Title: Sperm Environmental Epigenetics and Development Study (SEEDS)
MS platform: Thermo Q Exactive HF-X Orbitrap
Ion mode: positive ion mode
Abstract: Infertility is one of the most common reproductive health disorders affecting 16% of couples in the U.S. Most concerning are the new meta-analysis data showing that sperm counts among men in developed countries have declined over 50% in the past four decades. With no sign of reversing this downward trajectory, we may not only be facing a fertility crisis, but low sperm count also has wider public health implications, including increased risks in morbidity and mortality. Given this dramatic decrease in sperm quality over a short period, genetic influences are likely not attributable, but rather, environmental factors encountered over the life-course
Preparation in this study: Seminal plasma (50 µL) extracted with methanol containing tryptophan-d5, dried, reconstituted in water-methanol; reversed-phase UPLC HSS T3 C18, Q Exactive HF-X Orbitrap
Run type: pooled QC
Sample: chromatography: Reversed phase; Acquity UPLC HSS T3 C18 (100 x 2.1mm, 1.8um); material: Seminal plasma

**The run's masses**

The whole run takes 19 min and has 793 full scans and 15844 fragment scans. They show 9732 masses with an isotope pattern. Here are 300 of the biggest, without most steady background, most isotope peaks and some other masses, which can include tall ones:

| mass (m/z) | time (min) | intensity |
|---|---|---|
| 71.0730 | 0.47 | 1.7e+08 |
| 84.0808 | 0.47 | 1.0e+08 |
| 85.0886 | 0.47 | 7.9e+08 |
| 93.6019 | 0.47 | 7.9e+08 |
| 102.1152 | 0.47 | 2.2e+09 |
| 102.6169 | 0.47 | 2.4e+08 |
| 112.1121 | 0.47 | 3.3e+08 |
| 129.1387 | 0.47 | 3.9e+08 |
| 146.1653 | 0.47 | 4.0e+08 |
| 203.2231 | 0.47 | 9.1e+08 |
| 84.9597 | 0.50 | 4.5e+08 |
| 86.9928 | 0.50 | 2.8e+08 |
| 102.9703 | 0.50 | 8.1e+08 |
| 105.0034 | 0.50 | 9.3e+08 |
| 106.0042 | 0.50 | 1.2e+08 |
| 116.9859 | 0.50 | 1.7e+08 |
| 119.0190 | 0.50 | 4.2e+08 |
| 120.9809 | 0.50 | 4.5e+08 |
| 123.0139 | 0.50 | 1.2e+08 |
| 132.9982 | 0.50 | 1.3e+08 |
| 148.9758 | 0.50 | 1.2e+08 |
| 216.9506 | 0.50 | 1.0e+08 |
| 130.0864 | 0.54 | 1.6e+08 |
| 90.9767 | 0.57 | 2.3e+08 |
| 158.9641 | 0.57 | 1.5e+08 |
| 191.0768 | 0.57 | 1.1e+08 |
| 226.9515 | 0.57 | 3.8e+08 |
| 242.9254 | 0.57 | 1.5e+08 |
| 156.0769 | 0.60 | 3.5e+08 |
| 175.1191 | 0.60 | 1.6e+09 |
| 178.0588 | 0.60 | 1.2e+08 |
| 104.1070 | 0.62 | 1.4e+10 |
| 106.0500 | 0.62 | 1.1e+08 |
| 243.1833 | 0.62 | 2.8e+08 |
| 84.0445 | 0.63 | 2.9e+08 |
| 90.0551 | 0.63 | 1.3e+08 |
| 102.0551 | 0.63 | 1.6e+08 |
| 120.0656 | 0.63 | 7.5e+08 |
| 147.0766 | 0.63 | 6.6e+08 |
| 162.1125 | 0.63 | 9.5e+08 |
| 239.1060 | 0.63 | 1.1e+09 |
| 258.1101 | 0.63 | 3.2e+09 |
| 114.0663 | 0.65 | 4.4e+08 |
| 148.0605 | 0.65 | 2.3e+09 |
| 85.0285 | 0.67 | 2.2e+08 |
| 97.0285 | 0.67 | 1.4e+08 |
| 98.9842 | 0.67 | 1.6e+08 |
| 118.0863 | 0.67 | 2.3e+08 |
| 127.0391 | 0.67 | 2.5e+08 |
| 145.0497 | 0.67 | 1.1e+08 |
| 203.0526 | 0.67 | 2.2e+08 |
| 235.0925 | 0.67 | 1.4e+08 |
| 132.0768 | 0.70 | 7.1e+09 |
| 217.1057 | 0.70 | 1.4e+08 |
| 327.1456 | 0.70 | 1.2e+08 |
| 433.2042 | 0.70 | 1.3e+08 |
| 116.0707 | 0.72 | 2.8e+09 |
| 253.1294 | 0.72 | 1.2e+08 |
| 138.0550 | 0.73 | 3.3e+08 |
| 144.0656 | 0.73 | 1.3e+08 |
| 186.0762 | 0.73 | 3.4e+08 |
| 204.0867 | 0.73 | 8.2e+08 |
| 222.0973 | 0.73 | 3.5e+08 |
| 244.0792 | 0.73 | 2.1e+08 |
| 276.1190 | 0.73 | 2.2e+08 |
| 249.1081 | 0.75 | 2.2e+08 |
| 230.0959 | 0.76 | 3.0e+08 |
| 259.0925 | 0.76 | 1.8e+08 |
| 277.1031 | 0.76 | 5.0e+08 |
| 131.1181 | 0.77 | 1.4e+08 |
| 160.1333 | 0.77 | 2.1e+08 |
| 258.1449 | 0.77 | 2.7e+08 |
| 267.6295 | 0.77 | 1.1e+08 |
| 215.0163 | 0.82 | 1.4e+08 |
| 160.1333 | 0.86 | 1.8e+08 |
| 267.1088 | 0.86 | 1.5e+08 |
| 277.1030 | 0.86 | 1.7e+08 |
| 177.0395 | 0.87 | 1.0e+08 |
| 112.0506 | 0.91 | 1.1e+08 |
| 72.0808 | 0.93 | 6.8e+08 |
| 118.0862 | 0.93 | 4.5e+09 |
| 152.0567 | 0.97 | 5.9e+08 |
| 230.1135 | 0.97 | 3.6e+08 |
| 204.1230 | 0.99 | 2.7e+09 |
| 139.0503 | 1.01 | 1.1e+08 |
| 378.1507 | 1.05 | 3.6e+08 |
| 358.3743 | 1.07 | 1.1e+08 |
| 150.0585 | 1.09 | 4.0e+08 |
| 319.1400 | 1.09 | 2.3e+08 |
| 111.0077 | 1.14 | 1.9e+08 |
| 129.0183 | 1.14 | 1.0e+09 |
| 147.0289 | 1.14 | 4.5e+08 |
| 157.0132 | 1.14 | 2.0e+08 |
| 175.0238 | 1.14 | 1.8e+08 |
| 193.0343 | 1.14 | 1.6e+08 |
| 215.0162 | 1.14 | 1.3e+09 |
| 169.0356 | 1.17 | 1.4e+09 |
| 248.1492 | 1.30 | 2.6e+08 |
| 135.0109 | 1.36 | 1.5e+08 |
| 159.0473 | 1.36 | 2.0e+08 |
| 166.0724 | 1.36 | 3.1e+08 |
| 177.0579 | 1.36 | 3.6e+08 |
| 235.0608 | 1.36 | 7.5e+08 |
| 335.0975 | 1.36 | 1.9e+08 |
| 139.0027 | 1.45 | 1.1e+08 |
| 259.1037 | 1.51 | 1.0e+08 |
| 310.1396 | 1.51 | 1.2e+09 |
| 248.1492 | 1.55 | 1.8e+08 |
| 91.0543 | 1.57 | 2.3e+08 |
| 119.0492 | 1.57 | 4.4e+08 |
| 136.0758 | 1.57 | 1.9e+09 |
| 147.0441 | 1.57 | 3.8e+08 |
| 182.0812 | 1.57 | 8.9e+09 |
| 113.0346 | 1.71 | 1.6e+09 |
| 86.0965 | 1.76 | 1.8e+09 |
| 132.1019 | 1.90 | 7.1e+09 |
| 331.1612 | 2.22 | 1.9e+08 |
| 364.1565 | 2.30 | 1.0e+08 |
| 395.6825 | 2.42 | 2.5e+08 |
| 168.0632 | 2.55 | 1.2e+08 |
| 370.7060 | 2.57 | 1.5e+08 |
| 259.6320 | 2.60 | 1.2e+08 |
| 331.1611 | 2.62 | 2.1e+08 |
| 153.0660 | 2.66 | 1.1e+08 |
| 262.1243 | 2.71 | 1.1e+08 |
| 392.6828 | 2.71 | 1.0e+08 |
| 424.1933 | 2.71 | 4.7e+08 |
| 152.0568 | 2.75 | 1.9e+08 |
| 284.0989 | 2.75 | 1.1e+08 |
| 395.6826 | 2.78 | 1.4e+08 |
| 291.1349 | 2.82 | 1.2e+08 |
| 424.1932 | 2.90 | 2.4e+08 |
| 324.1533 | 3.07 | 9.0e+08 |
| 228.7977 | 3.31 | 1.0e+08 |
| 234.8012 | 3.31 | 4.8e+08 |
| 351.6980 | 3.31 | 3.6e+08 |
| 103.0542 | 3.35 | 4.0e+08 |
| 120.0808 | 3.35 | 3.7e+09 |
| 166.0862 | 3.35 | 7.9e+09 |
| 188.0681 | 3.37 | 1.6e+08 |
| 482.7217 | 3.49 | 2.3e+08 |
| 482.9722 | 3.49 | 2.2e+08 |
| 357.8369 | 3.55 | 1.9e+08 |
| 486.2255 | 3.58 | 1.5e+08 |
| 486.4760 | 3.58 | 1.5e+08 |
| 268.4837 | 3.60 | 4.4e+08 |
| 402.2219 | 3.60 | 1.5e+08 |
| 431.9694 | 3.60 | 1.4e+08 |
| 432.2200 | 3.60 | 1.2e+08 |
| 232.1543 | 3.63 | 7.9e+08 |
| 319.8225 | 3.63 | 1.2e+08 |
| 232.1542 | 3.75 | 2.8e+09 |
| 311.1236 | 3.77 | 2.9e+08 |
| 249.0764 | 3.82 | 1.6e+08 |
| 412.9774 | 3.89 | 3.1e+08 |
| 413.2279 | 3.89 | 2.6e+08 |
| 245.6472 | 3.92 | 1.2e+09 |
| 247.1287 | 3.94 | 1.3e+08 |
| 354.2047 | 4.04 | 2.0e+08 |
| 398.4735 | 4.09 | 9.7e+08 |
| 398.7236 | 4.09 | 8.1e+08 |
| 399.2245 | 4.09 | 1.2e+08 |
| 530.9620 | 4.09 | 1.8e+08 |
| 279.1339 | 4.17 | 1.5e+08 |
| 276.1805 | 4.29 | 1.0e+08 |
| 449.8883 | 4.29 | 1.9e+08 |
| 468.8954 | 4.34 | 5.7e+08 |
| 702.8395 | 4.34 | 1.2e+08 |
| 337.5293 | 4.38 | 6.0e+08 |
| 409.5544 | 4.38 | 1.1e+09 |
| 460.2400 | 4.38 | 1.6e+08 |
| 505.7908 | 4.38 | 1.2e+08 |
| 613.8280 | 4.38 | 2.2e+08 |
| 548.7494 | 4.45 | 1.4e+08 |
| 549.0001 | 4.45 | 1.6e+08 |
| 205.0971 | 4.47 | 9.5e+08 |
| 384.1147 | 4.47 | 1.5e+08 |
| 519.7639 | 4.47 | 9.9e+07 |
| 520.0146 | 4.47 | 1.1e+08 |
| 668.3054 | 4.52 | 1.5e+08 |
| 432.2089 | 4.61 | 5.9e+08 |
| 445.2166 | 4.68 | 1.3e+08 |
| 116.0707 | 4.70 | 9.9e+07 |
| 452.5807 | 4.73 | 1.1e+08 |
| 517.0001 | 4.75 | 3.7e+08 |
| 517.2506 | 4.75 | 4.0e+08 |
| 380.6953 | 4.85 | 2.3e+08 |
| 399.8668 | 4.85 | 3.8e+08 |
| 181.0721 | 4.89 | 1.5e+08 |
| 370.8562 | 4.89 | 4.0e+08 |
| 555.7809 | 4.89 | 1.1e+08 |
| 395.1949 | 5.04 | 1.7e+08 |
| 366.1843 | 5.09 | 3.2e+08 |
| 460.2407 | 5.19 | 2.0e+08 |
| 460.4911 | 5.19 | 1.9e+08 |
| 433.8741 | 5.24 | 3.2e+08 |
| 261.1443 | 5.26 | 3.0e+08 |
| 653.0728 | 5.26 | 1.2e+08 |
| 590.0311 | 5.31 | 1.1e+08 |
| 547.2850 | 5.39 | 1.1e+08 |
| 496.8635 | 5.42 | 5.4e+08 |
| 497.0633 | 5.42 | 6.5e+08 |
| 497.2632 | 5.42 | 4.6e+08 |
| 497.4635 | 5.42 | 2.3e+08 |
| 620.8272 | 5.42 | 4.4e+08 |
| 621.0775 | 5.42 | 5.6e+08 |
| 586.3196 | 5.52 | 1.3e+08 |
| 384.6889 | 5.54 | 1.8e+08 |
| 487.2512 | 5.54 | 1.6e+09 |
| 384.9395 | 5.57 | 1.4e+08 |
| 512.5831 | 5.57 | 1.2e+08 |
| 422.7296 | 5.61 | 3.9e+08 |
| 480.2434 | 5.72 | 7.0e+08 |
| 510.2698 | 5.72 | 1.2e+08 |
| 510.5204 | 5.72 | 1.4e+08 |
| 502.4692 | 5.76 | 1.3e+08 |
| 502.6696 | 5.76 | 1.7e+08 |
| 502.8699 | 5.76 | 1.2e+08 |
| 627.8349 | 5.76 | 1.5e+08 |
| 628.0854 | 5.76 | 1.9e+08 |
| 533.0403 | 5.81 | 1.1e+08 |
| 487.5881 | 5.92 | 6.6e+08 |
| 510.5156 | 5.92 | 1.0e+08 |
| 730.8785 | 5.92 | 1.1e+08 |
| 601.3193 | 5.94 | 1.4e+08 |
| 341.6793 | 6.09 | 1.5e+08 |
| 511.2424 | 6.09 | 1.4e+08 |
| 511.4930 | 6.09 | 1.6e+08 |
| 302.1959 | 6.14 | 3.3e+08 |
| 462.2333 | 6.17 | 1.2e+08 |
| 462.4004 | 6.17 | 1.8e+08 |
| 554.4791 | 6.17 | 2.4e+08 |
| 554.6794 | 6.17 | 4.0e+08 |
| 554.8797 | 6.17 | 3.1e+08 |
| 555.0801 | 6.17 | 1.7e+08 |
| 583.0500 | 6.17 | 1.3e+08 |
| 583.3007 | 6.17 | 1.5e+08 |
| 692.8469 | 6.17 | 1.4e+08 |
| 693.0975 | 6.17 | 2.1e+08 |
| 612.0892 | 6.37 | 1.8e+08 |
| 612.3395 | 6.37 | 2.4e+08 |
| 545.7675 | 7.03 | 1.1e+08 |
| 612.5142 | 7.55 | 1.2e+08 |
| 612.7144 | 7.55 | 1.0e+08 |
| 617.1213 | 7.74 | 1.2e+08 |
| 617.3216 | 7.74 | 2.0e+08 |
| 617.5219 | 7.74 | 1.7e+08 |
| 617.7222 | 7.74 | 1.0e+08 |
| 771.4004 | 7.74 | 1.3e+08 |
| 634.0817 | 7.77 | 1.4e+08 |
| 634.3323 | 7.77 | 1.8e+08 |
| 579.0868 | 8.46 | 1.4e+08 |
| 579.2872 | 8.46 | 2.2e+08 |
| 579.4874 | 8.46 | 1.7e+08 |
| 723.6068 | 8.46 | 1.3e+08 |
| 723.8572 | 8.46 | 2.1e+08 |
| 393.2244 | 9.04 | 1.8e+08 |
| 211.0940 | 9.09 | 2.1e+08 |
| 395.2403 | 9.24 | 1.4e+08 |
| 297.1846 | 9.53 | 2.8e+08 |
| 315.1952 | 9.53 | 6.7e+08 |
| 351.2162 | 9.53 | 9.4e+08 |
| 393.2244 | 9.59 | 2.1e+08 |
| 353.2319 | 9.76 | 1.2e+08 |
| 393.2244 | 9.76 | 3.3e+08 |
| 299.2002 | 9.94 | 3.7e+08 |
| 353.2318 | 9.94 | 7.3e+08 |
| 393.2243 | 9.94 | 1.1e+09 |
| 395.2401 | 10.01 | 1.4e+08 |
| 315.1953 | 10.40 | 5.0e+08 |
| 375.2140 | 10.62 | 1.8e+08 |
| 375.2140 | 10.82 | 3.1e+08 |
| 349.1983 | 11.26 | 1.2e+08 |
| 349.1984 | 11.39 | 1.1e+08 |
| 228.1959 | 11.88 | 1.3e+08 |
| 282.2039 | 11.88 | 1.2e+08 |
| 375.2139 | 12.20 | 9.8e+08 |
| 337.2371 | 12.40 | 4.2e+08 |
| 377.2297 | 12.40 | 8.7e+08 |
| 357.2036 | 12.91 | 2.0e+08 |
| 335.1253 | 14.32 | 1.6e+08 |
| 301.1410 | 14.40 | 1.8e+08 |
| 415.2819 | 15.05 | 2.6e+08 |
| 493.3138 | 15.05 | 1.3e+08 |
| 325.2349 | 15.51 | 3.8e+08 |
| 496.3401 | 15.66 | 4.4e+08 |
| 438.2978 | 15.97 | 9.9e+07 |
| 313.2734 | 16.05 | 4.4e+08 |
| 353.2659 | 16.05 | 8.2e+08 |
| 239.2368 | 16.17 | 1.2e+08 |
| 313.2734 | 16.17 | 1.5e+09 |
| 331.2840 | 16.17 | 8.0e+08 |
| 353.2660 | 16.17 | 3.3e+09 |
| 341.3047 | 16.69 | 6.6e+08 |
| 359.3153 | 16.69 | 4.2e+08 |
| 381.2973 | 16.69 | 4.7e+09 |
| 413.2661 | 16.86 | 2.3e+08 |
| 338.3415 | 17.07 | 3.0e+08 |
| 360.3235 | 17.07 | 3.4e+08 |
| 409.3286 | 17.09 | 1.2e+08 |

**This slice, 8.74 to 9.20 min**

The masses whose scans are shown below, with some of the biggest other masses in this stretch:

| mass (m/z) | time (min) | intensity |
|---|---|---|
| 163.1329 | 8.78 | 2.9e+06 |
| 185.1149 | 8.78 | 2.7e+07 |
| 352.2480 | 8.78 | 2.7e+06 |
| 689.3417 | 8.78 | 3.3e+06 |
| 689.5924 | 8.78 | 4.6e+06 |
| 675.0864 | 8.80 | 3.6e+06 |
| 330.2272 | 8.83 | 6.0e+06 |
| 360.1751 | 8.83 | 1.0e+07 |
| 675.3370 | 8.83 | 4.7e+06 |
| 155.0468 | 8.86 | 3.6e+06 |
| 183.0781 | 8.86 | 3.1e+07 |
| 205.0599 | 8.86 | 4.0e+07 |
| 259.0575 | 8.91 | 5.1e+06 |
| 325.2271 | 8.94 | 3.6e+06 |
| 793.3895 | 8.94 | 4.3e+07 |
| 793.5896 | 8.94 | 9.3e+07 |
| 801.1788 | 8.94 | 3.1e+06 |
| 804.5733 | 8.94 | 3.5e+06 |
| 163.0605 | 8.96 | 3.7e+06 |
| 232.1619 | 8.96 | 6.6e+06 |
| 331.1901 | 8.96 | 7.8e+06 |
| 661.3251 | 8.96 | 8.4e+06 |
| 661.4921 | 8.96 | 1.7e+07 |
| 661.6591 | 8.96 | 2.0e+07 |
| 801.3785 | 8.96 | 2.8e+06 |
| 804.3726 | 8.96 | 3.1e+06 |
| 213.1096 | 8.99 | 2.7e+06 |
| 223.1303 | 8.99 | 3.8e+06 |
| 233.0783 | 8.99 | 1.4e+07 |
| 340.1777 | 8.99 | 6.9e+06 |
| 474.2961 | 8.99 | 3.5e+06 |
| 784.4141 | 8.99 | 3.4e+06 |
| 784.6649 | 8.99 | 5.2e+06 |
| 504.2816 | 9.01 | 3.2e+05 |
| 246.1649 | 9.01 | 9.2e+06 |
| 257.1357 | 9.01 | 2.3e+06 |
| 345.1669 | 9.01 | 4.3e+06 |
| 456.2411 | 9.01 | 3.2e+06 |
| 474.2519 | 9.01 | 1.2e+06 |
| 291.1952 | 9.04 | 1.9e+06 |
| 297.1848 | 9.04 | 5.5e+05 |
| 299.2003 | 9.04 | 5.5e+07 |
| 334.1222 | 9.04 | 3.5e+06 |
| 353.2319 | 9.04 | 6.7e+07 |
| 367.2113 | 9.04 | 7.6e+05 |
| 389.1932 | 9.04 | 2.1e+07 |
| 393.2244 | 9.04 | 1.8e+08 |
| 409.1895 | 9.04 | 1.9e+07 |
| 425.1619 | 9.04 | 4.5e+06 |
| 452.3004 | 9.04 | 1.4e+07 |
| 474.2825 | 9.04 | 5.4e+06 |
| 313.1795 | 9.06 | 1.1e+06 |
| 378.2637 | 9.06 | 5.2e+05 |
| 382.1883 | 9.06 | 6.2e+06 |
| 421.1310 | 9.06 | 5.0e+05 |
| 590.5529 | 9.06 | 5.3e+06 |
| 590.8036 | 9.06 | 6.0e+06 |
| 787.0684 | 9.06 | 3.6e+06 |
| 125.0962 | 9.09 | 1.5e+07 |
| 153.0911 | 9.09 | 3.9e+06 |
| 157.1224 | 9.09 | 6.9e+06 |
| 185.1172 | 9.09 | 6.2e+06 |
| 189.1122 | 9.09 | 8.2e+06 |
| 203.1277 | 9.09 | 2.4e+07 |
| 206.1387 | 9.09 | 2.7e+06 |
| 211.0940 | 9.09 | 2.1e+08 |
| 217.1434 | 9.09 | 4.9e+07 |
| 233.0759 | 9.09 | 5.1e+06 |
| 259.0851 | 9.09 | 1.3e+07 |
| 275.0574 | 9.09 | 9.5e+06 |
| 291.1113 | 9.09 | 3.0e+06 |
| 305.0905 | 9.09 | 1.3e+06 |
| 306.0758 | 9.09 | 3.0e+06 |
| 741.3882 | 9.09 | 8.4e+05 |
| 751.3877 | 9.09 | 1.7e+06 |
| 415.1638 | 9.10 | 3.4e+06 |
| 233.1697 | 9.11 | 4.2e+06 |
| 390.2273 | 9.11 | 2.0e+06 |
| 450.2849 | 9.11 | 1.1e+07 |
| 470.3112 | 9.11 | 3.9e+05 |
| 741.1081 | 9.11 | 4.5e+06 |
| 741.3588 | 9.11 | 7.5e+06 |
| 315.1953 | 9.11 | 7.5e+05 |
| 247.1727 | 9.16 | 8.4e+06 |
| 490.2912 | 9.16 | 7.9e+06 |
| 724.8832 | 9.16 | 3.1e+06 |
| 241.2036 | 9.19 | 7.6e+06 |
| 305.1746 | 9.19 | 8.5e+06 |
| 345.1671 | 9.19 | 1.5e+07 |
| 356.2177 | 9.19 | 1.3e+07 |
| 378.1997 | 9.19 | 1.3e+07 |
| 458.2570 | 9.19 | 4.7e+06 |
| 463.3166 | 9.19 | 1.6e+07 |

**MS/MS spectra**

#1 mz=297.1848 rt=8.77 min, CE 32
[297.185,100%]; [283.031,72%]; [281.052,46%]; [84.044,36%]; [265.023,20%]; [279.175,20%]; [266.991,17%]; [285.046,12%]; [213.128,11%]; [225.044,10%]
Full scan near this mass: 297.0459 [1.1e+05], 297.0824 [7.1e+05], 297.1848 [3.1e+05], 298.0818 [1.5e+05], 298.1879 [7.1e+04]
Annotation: The ion is C20H25O2+. A better scan would help confirm this. The spectrum may be mixed.

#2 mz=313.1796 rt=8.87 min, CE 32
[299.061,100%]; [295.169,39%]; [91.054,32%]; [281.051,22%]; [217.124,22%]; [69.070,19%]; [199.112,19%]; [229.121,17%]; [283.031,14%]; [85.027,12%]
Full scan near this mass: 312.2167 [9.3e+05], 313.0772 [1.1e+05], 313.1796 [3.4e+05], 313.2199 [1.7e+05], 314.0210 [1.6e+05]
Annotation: Mass differences fit H2O to 295.169. Low-mass fragments fit 91.054 C7H7+, 69.070 C5H9+. The spectrum may be mixed.

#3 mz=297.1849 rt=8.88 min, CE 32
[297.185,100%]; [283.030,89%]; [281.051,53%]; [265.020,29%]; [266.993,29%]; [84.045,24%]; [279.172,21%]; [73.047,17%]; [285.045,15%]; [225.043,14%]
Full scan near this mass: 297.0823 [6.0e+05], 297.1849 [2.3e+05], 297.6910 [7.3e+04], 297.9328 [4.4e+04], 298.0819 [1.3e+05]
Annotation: The ion is C20H25O2+. A better scan would help confirm this. Some main peaks are unassigned, so the spectrum may be mixed. The spectrum may be mixed.

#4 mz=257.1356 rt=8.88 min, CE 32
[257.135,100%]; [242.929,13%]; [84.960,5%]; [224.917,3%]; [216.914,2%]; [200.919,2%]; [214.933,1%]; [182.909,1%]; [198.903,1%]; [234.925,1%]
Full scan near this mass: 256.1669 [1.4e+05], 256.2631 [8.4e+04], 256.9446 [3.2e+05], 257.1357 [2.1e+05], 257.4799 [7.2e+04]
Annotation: Likely inorganic or metal-containing ion. The spectrum may be mixed.

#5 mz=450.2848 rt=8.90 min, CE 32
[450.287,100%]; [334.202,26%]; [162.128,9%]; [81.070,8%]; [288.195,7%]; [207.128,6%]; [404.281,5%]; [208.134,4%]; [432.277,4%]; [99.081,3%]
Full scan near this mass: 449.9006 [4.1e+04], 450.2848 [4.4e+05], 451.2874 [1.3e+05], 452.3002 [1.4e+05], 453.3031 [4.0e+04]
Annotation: Tentative composition C25H40NO6+.
Annotated peaks: 81.070: C6H9+; 99.081: C6H11O+; 162.128: C11H16N+; 208.134: C12H18NO2+; 288.195: C18H26NO2+; 334.202: C19H28NO4+; 404.281: C24H38NO4+ loss of CH2O2; 450.287: C25H40NO6+ precursor

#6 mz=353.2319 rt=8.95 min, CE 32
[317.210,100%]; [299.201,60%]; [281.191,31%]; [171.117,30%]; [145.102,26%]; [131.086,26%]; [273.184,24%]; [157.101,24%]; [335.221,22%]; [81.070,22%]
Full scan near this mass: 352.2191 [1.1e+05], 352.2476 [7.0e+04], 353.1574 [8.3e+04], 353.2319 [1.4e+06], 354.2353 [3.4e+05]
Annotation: The ion is C20H33O5+.
Annotated peaks: 81.070: C6H9+; 131.086: C10H11+; 157.101: C12H13+; 171.117: C13H15+; 273.184: C18H25O2+; 281.191: C20H25O+; 299.201: C20H27O2+ loss of 3 H2O; 317.210: C20H29O3+ loss of 2 H2O; 335.221: C20H31O4+ loss of H2O

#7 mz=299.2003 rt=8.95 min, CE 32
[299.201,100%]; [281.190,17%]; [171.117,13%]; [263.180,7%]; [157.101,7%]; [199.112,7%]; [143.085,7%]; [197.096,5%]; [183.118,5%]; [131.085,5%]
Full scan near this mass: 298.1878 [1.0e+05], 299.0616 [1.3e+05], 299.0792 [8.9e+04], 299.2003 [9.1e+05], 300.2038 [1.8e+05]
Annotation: The ion is C20H27O2+.
Annotated peaks: 131.085: C10H11+; 143.085: C11H11+; 157.101: C12H13+; 171.117: C13H15+; 183.118: C14H15+; 197.096: C14H13O+; 199.112: C14H15O+; 263.180: C20H23+ loss of 2 H2O; 281.190: C20H25O+ loss of H2O; 299.201: C20H27O2+ precursor

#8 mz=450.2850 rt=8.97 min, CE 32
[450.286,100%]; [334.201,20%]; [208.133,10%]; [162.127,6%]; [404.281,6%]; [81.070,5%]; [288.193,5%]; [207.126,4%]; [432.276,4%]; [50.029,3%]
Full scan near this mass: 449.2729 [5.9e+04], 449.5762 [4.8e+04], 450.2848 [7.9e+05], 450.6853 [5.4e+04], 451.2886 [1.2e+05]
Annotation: The ion is C25H40NO6+.
Annotated peaks: 81.070: C6H9+; 207.126: C12H17NO2+•; 208.133: C12H18NO2+; 334.201: C19H28NO4+; 404.281: C24H38NO4+ loss of CH2O2; 432.276: C25H38NO5+ loss of H2O; 450.286: C25H40NO6+ precursor

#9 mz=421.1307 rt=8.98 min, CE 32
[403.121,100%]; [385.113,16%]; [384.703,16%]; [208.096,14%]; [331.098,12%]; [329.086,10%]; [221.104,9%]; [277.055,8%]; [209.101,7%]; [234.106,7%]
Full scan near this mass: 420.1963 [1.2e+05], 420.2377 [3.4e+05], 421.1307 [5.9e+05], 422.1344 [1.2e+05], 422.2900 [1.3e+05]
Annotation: Formula candidates: C20H22N4NaO3S+ 0.10. Mass differences fit H2O to 403.121.

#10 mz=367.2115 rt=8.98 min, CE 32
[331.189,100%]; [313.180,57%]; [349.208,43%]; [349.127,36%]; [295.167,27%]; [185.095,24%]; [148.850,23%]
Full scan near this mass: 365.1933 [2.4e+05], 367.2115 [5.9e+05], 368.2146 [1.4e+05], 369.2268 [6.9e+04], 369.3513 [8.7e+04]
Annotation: The ion is C20H31O6+. A better scan would help confirm this.

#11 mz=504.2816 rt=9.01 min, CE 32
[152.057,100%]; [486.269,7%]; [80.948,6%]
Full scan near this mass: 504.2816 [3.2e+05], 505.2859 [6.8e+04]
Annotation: Likely formula C25H37N5O6 ([M+H]+, ion C25H38N5O6+).
Annotated peaks: 152.057: C5H6N5O+
Candidates for C25H37N5O6 [M+H]+, with the chance of each: 0.14 O=C(CCCCCCC1C(=O)CC(O)C1C=CC(O)CCCCCO)Nc1nc2[nH]cnc2c(=O)[nH]1 (in silico); 0.86 none of these

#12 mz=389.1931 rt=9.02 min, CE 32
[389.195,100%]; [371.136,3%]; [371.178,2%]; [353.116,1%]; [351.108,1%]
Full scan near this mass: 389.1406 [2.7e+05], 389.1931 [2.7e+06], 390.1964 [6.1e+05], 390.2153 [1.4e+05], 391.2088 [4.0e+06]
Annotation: Tentative composition C20H30NaO6+.

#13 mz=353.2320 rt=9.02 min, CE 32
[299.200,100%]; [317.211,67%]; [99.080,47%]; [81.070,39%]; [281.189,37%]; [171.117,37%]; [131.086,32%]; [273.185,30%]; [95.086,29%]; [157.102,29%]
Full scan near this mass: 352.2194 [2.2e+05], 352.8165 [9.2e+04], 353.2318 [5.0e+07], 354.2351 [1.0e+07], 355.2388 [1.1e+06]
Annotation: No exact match. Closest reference: 11-deoxy Prostaglandin F2-beta, CCCCCC(O)C=CC1CCC(O)C1CC=CCCCC(=O)O ([M+H]+ 339.2530), shifted by +13.9793 (+O -H2). Formula C20H32O5, [M+H]+. The formula is firmer than the structure.
Annotated peaks: 81.070: C6H9+; 95.086: C7H11+; 131.086: C10H11+; 157.102: C12H13+; 171.117: C13H15+; 281.189: C20H25O+; 299.200: C20H27O2+ loss of 3 H2O; 317.211: C20H29O3+ loss of 2 H2O

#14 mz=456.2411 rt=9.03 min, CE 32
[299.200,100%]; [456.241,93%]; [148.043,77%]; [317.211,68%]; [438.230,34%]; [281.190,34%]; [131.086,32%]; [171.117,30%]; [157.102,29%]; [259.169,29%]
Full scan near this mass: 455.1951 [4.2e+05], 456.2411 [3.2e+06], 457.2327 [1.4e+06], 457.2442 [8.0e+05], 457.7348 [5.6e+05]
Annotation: The ion is C23H38NO6S+.
Annotated peaks: 131.086: C10H11+; 148.043: C5H10NO2S+; 157.102: C12H13+; 171.117: C13H15+; 259.169: C17H23O2+; 281.190: C20H25O+; 299.200: C20H27O2+; 317.211: C20H29O3+; 438.230: C23H36NO5S+ loss of H2O; 456.241: C23H38NO6S+ precursor

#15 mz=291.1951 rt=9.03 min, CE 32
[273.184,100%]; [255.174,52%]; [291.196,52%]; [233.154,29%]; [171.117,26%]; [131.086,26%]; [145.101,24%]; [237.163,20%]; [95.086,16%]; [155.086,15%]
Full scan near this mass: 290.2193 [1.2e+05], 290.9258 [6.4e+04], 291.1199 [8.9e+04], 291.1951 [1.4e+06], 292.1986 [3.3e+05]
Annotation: The ion is C18H27O3+.
Annotated peaks: 95.086: C7H11+; 131.086: C10H11+; 145.101: C11H13+; 155.086: C12H11+; 171.117: C13H15+; 233.154: C15H21O2+ loss of C3H6O; 237.163: C18H21+ loss of 3 H2O; 255.174: C18H23O+ loss of 2 H2O; 273.184: C18H25O2+ loss of H2O; 291.196: C18H27O3+ precursor
Candidates, with the chance of each: 0.43 Ecklonialactone A, CCC1OC(=O)CCCCC=CCC=CC2C1CC1OC12 as [M+H]+; 0.03 CCC(O)C=CC1CCC(=O)C1CC=CCCCCC(=O)O as [M+H-H2O]+; 0.54 none of these

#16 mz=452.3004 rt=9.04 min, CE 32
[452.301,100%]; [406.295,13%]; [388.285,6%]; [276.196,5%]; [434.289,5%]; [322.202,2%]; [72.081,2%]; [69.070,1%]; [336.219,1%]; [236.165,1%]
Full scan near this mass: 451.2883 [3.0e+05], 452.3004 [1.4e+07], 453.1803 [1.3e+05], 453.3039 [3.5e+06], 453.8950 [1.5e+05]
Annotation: The ion is C25H42NO6+.
Annotated peaks: 69.070: C5H9+; 72.081: C4H10N+; 236.165: C14H22NO2+; 276.196: C17H26NO2+; 322.202: C18H28NO4+; 388.285: C24H38NO3+ loss of CH2O2 + H2O; 406.295: C24H40NO4+ loss of CH2O2; 434.289: C25H40NO5+ loss of H2O; 452.301: C25H42NO6+ precursor

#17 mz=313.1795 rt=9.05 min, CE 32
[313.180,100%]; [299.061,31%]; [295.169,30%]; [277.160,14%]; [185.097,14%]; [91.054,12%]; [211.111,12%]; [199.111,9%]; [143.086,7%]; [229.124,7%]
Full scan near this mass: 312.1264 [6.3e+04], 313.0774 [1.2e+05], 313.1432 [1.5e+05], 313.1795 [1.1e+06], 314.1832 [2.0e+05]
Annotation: Elutes with scan 10, which has this ion among its fragments, so it may be a piece broken off in the ion source. Going by this scan only: Mass differences fit H2O to 295.169, 2 H2O to 277.160. Low-mass fragments fit 143.086 C11H11+, 91.054 C7H7+.

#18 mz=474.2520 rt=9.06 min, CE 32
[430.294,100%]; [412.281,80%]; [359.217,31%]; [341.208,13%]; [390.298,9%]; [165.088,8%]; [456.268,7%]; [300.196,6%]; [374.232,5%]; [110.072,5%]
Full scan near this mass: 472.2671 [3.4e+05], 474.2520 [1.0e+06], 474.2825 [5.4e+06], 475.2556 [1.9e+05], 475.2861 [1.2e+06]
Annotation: The ion is C23H40NO7S+. A better scan would help confirm this. The spectrum may be mixed.

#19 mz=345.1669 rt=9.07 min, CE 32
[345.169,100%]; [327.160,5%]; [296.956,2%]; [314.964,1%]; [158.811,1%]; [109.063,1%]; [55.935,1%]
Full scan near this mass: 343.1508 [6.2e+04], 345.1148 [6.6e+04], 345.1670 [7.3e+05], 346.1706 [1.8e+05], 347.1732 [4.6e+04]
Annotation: The ion is C18H26NaO5+. A better scan would help confirm this.

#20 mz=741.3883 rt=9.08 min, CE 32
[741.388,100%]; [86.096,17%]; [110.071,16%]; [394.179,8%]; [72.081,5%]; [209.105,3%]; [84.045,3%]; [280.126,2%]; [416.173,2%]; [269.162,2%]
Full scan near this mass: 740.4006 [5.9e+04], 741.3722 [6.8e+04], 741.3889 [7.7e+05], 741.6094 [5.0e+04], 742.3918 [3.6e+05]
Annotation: Low-mass fragments fit 110.071 C5H8N3+, 86.096 C5H12N+, 84.045 C4H6NO+, 72.081 C4H10N+.

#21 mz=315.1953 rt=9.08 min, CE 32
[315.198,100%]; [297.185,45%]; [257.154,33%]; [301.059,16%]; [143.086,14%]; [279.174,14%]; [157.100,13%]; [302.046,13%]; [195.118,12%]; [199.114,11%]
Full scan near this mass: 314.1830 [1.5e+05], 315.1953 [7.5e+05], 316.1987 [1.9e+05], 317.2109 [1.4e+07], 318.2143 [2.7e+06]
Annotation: Mass differences fit H2O to 297.185, 2 H2O to 279.174. Low-mass fragments fit 143.086 C11H11+.

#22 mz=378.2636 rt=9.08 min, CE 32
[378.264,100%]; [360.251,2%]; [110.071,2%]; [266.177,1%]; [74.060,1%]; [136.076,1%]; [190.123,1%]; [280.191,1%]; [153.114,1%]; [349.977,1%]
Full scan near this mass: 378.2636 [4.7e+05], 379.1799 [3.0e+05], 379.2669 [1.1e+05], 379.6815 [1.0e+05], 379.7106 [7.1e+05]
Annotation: Tentative composition C22H36NO4+.

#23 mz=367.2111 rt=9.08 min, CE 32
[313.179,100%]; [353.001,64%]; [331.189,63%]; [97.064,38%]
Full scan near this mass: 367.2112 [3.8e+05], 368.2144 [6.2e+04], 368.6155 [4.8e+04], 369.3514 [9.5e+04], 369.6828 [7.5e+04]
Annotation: Tentative composition C20H31O6+.

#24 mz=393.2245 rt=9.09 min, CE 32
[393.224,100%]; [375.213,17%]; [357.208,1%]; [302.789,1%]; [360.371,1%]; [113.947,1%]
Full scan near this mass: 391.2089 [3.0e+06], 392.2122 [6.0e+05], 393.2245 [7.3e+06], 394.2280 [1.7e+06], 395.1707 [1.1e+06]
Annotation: Likely formula C20H34O6 ([M+Na]+, ion C20H34NaO6+).
Annotated peaks: 375.213: C20H32NaO5+ loss of H2O; 393.224: C20H34NaO6+ precursor
Candidates for C20H34O6 [M+Na]+, with the chance of each: 0.35 6-keto-PGF1a, CCCCCC(O)C=CC1C(O)CC(O)C1CC(=O)CCCCC(=O)O; 0.08 CC1(O)CC23CC1CCC2C(C)(O)C1CC(O)C(C)(C)C1(O)C(O)C3O; 0.06 grayanotoxin III, CC1(O)CC23CC(O)C4(O)C(CC(O)C4(C)C)C(C)(O)C2CCC1C3O; 0.06 Kalmanol, CC1(O)CC2(O)CC(O)C3(O)C(CC(O)C3(C)C)C(C)(O)C3CCC1C32; 0.45 none of these

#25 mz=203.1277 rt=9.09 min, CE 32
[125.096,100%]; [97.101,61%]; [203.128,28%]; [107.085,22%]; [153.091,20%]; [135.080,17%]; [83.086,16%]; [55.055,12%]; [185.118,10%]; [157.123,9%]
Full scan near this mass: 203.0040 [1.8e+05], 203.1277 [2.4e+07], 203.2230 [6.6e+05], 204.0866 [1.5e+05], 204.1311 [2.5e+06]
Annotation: The ion is C10H19O4+. May be an in-source fragment.
Annotated peaks: 55.055: C4H7+; 83.086: C6H11+; 97.101: C7H13+; 107.085: C8H11+; 125.096: C8H13O+ loss of C2H6O3; 135.080: C9H11O+; 153.091: C9H13O2+; 157.123: C9H17O2+ loss of CH2O2; 185.118: C10H17O3+ loss of H2O; 203.128: C10H19O4+ precursor

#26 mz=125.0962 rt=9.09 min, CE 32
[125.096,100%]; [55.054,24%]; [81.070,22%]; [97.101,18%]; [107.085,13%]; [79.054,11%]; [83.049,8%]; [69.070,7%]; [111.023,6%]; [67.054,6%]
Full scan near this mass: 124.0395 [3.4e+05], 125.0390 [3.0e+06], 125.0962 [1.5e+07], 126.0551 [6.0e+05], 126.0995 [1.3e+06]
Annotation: Appears at about the same time as scan 25, which has this ion among its fragments, so it may be a piece broken off in the ion source. Without that clue: The ion is C8H13O+. May be an in-source fragment.
Annotated peaks: 55.054: C4H7+ loss of C4H6O; 67.054: C5H7+ loss of C3H6O; 69.070: C5H9+ loss of C3H4O; 79.054: C6H7+ loss of C2H6O; 81.070: C6H9+ loss of C2H4O; 83.049: C5H7O+ loss of C3H6; 97.101: C7H13+ loss of CO; 107.085: C8H11+ loss of H2O; 125.096: C8H13O+ precursor

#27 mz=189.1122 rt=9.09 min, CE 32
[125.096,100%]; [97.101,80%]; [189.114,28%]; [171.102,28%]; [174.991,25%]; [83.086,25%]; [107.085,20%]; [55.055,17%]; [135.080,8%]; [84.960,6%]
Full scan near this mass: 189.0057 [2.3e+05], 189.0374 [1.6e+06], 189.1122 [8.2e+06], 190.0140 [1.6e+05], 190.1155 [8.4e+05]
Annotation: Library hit: Azelaic acid; C9H16O4; [M+H]+; O=C(O)CCCCCCCC(=O)O. In shorthand, FA 9:1;O2. A positional isomer or stereoisomer could give the same spectrum.
Annotated peaks: 55.055: C4H7+; 83.086: C6H11+; 97.101: C7H13+ loss of C2H4O4; 107.085: C8H11+; 125.096: C8H13O+ loss of CH2O2 + H2O; 135.080: C9H11O+ loss of 3 H2O; 171.102: C9H15O3+ loss of H2O; 189.114: C9H17O4+ precursor

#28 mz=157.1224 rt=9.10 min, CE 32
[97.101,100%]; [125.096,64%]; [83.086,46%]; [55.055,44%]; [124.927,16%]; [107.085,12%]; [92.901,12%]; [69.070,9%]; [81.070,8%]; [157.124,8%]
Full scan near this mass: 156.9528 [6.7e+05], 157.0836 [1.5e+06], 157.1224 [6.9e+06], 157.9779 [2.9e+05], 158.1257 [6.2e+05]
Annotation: The ion is C9H17O2+.
Annotated peaks: 55.055: C4H7+; 69.070: C5H9+ loss of C4H8O2; 81.070: C6H9+ loss of C3H8O2; 83.086: C6H11+ loss of C3H6O2; 97.101: C7H13+ loss of C2H4O2; 107.085: C8H11+; 125.096: C8H13O+ loss of CH4O; 157.124: C9H17O2+ precursor

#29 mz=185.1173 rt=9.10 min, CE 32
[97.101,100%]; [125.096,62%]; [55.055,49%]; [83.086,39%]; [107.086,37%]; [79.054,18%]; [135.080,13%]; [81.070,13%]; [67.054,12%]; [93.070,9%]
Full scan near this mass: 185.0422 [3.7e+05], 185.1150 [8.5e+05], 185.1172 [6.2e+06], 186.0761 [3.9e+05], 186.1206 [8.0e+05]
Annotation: Elutes with scan 25, which has this ion among its fragments, so it may be a piece broken off in the ion source. Without that clue: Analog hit: Azelaic acid | O=C(O)CCCCCCCC(=O)O | [M+H-H2O]+ | delta +14.0157 | +CH2. Ion formula C10H17O3+. Most simply one more CH2 (methylated form or homolog), position undetermined. Treat the relationship as a lead only.
Annotated peaks: 55.055: C4H7+; 67.054: C5H7+; 79.054: C6H7+; 81.070: C6H9+; 83.086: C6H11+; 93.070: C7H9+ loss of C3H8O3; 97.101: C7H13+ loss of C3H4O3; 107.086: C8H11+ loss of C2H6O3; 125.096: C8H13O+ loss of C2H4O2; 135.080: C9H11O+

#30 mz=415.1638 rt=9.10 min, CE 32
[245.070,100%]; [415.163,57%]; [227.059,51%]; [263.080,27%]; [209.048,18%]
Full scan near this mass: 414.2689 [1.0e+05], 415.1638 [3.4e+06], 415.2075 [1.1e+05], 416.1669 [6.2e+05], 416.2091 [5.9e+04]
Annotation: Not annotated.

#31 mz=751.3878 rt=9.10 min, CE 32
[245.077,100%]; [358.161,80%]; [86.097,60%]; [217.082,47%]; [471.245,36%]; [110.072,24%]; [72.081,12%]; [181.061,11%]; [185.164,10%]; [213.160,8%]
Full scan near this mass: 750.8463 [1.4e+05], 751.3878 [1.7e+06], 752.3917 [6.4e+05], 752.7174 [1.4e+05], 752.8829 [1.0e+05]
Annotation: Likely formula C35H54N6O12 ([M+H]+, ion C35H55N6O12+).
Annotated peaks: 72.081: C4H10N+; 86.097: C5H12N+; 110.072: C5H8N3+; 181.061: C8H9N2O3+; 185.164: C10H21N2O+; 213.160: C11H21N2O2+; 217.082: C8H13N2O5+; 245.077: C9H13N2O6+; 358.161: C15H24N3O7+

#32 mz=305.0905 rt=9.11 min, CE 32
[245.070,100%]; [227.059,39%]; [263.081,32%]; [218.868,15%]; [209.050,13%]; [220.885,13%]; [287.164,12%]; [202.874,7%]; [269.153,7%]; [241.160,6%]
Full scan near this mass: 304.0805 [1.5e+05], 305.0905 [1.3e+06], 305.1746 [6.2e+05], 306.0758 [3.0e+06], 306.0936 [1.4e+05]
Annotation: Likely metal adduct ion.

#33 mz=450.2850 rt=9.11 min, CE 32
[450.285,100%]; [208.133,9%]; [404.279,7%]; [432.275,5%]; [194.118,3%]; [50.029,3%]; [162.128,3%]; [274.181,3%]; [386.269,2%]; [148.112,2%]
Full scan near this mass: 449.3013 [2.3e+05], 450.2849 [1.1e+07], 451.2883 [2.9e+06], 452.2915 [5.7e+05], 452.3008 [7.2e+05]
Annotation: The ion is C25H40NO6+.
Annotated peaks: 148.112: C10H14N+; 162.128: C11H16N+; 194.118: C11H16NO2+; 208.133: C12H18NO2+; 274.181: C17H24NO2+; 386.269: C24H36NO3+ loss of CH2O2 + H2O; 404.279: C24H38NO4+ loss of CH2O2; 432.275: C25H38NO5+ loss of H2O; 450.285: C25H40NO6+ precursor

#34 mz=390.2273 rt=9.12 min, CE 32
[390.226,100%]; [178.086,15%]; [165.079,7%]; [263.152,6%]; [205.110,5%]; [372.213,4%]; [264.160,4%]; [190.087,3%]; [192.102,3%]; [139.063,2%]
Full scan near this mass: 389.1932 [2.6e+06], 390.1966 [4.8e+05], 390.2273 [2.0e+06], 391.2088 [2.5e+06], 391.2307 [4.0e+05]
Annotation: The ion is C22H32NO5+.
Annotated peaks: 139.063: C7H9NO2+•; 165.079: C9H11NO2+•; 178.086: C10H12NO2+; 190.087: C11H12NO2+; 192.102: C11H14NO2+; 205.110: C12H15NO2+•; 263.152: C15H21NO3+•; 264.160: C15H22NO3+; 390.226: C22H32NO5+ precursor

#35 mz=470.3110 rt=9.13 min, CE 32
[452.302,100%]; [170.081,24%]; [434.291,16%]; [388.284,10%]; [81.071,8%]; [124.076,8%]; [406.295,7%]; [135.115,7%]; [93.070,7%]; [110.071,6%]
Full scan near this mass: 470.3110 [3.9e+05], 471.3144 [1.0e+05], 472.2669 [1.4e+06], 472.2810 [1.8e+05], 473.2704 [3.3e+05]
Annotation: Likely formula C25H43NO7 ([M+H]+, ion C25H44NO7+).
Annotated peaks: 81.071: C6H9+; 93.070: C7H9+; 124.076: C7H10NO+; 170.081: C8H12NO3+; 388.284: C24H38NO3+; 406.295: C24H40NO4+ loss of CH2O2 + H2O; 434.291: C25H40NO5+ loss of 2 H2O; 452.302: C25H42NO6+ loss of H2O

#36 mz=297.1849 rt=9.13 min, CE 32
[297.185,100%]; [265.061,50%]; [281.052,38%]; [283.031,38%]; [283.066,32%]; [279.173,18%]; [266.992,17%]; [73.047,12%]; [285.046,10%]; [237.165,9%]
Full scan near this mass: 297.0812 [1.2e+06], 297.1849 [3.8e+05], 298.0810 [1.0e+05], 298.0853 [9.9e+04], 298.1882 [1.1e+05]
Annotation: The ion is C20H25O2+. A better scan would help confirm this. Some main peaks are unassigned, so the spectrum may be mixed. The spectrum may be mixed.

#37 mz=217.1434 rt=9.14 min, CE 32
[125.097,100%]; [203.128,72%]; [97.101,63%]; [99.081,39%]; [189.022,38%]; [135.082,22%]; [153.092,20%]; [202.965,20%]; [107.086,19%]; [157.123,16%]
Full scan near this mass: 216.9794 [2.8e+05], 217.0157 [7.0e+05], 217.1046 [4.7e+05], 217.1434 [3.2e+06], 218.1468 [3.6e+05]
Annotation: Tentatively Dimethyl azelate, COC(=O)CCCCCCCC(=O)OC (C11H20O4, [M+H]+).
Annotated peaks: 97.101: C7H13+; 99.081: C6H11O+; 107.086: C8H11+; 125.097: C8H13O+ loss of C3H8O3; 153.092: C9H13O2+; 157.123: C9H17O2+ loss of C2H4O2; 203.128: C10H19O4+ loss of CH2
Candidates for C11H20O4 [M+H]+, with the chance of each: 0.59 Dimethyl azelate, COC(=O)CCCCCCCC(=O)OC; 0.04 10-Methoxy-10-oxodecanoic acid, COC(=O)CCCCCCCCC(=O)O; 0.37 none of these

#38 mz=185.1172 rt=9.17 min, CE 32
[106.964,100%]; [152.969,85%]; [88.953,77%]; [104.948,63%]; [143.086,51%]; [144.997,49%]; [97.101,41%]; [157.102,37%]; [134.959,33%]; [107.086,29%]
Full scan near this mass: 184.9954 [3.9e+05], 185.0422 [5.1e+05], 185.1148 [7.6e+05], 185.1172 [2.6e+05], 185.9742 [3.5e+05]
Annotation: Comes out with scan 25, which has this ion among its fragments, so it may be a piece formed before the scan. From this scan alone: The ion is C10H17O3+. A better scan would help confirm this. Some main peaks are unassigned, so the spectrum may be mixed. The spectrum may be mixed.

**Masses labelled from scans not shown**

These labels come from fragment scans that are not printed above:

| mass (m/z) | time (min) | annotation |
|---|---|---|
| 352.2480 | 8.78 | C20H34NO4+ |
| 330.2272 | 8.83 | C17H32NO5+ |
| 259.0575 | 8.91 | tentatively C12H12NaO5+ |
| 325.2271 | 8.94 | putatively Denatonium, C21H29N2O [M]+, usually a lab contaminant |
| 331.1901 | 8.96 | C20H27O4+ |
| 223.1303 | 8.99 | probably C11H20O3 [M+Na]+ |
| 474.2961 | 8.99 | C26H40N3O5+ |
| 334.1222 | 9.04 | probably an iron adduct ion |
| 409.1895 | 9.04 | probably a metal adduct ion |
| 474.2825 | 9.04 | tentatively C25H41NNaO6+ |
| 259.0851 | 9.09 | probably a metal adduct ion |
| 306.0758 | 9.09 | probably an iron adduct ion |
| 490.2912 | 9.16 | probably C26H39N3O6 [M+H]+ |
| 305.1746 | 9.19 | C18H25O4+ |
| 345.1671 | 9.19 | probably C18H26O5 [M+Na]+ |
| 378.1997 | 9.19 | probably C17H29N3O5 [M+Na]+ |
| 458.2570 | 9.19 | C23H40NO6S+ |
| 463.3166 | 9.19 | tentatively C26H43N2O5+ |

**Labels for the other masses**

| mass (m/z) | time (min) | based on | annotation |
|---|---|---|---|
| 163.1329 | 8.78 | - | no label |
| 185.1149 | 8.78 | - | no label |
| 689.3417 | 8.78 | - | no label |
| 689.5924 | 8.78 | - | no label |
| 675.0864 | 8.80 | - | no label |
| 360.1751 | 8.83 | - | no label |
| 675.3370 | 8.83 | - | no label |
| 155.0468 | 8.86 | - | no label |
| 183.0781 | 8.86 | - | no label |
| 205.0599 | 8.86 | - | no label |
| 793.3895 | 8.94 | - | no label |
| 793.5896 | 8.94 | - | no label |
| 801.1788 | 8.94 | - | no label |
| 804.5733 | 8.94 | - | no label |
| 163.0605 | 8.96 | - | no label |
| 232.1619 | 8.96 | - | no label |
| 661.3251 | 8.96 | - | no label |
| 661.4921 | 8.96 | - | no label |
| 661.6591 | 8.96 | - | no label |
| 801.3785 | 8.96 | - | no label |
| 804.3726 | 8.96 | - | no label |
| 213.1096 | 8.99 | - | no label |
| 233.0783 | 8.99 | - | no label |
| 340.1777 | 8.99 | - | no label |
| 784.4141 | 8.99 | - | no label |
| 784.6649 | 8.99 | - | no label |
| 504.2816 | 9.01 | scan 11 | probably C25H37N5O6 [M+H]+ |
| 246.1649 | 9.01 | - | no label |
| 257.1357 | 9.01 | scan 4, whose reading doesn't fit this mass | no label |
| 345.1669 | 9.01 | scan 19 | probably C18H26NaO5+ |
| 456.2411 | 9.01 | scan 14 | C23H38NO6S+ |
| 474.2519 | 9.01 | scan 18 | probably C23H40NO7S+ (the spectrum may be mixed) |
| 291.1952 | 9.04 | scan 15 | C18H27O3+ |
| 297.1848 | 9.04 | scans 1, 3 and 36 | probably C20H25O2+ (the spectrum may be mixed) |
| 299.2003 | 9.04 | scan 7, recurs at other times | C20H27O2+ (perhaps background, or a peak's tail) |
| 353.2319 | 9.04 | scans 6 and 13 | probably C20H32O5 [M+H]+ |
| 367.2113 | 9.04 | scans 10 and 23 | probably C20H31O6+ |
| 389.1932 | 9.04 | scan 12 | tentatively C20H30NaO6+ |
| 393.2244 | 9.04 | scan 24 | probably C20H34O6 [M+Na]+ |
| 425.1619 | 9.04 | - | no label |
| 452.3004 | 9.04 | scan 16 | C25H42NO6+ |
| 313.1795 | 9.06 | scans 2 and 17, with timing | probably an in-source fragment of the molecule that gives 367.2113 (C20H31O6+) |
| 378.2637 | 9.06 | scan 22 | tentatively C22H36NO4+ |
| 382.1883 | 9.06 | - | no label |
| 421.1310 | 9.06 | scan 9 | no label |
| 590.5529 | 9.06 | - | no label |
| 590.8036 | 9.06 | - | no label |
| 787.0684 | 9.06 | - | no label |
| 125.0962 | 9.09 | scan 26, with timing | C8H13O+, probably an in-source fragment of the molecule that gives 189.1122 (putatively Azelaic acid) |
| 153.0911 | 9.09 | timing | probably [M+H-2H2O]+ of the molecule that gives 189.1122 (putatively Azelaic acid) |
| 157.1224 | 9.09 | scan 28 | C9H17O2+ |
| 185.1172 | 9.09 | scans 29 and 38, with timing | C10H17O3+, probably an in-source fragment of the molecule that gives 203.1277 (C10H19O4+) |
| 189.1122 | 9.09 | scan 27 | putatively Azelaic acid, C9H16O4 [M+H]+ |
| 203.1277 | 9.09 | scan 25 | C10H19O4+ |
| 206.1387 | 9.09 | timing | probably [M+NH4]+ of the molecule that gives 189.1122 (putatively Azelaic acid) |
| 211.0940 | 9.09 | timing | probably [M+Na]+ of the molecule that gives 189.1122 (putatively Azelaic acid) |
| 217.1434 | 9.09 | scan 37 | tentatively Dimethyl azelate, C11H20O4 [M+H]+ |
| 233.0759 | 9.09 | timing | probably [M+2Na-H]+ of the molecule that gives 189.1122 (putatively Azelaic acid) |
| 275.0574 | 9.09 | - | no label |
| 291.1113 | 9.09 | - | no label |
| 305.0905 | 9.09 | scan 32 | probably a metal adduct ion |
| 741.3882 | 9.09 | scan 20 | no label |
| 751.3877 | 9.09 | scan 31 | probably C35H54N6O12 [M+H]+ |
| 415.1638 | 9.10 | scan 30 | no label |
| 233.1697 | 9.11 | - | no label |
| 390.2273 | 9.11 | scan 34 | C22H32NO5+ |
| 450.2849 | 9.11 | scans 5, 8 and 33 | tentatively C25H40NO6+ |
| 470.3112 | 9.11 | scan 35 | probably C25H43NO7 [M+H]+ |
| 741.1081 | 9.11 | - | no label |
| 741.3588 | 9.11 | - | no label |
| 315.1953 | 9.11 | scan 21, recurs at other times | no label (perhaps background, or a peak's tail) |
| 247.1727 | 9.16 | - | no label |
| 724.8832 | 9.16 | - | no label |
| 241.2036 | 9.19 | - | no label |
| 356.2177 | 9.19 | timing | probably [M+H]+ of the molecule that gives 378.1997 (C17H29N3O5) |

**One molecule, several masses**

- At 9.09 min, 6 masses probably come from one molecule, putatively Azelaic acid (C9H16O4): 189.1122 [M+H]+, 211.0940 [M+Na]+, 206.1387 [M+NH4]+, 153.0911 [M+H-2H2O]+, 233.0759 [M+2Na-H]+ and 125.0962 fragment.
- At 9.19 min, 2 masses probably come from one molecule, C17H29N3O5: 378.1997 [M+Na]+ and 356.2177 [M+H]+.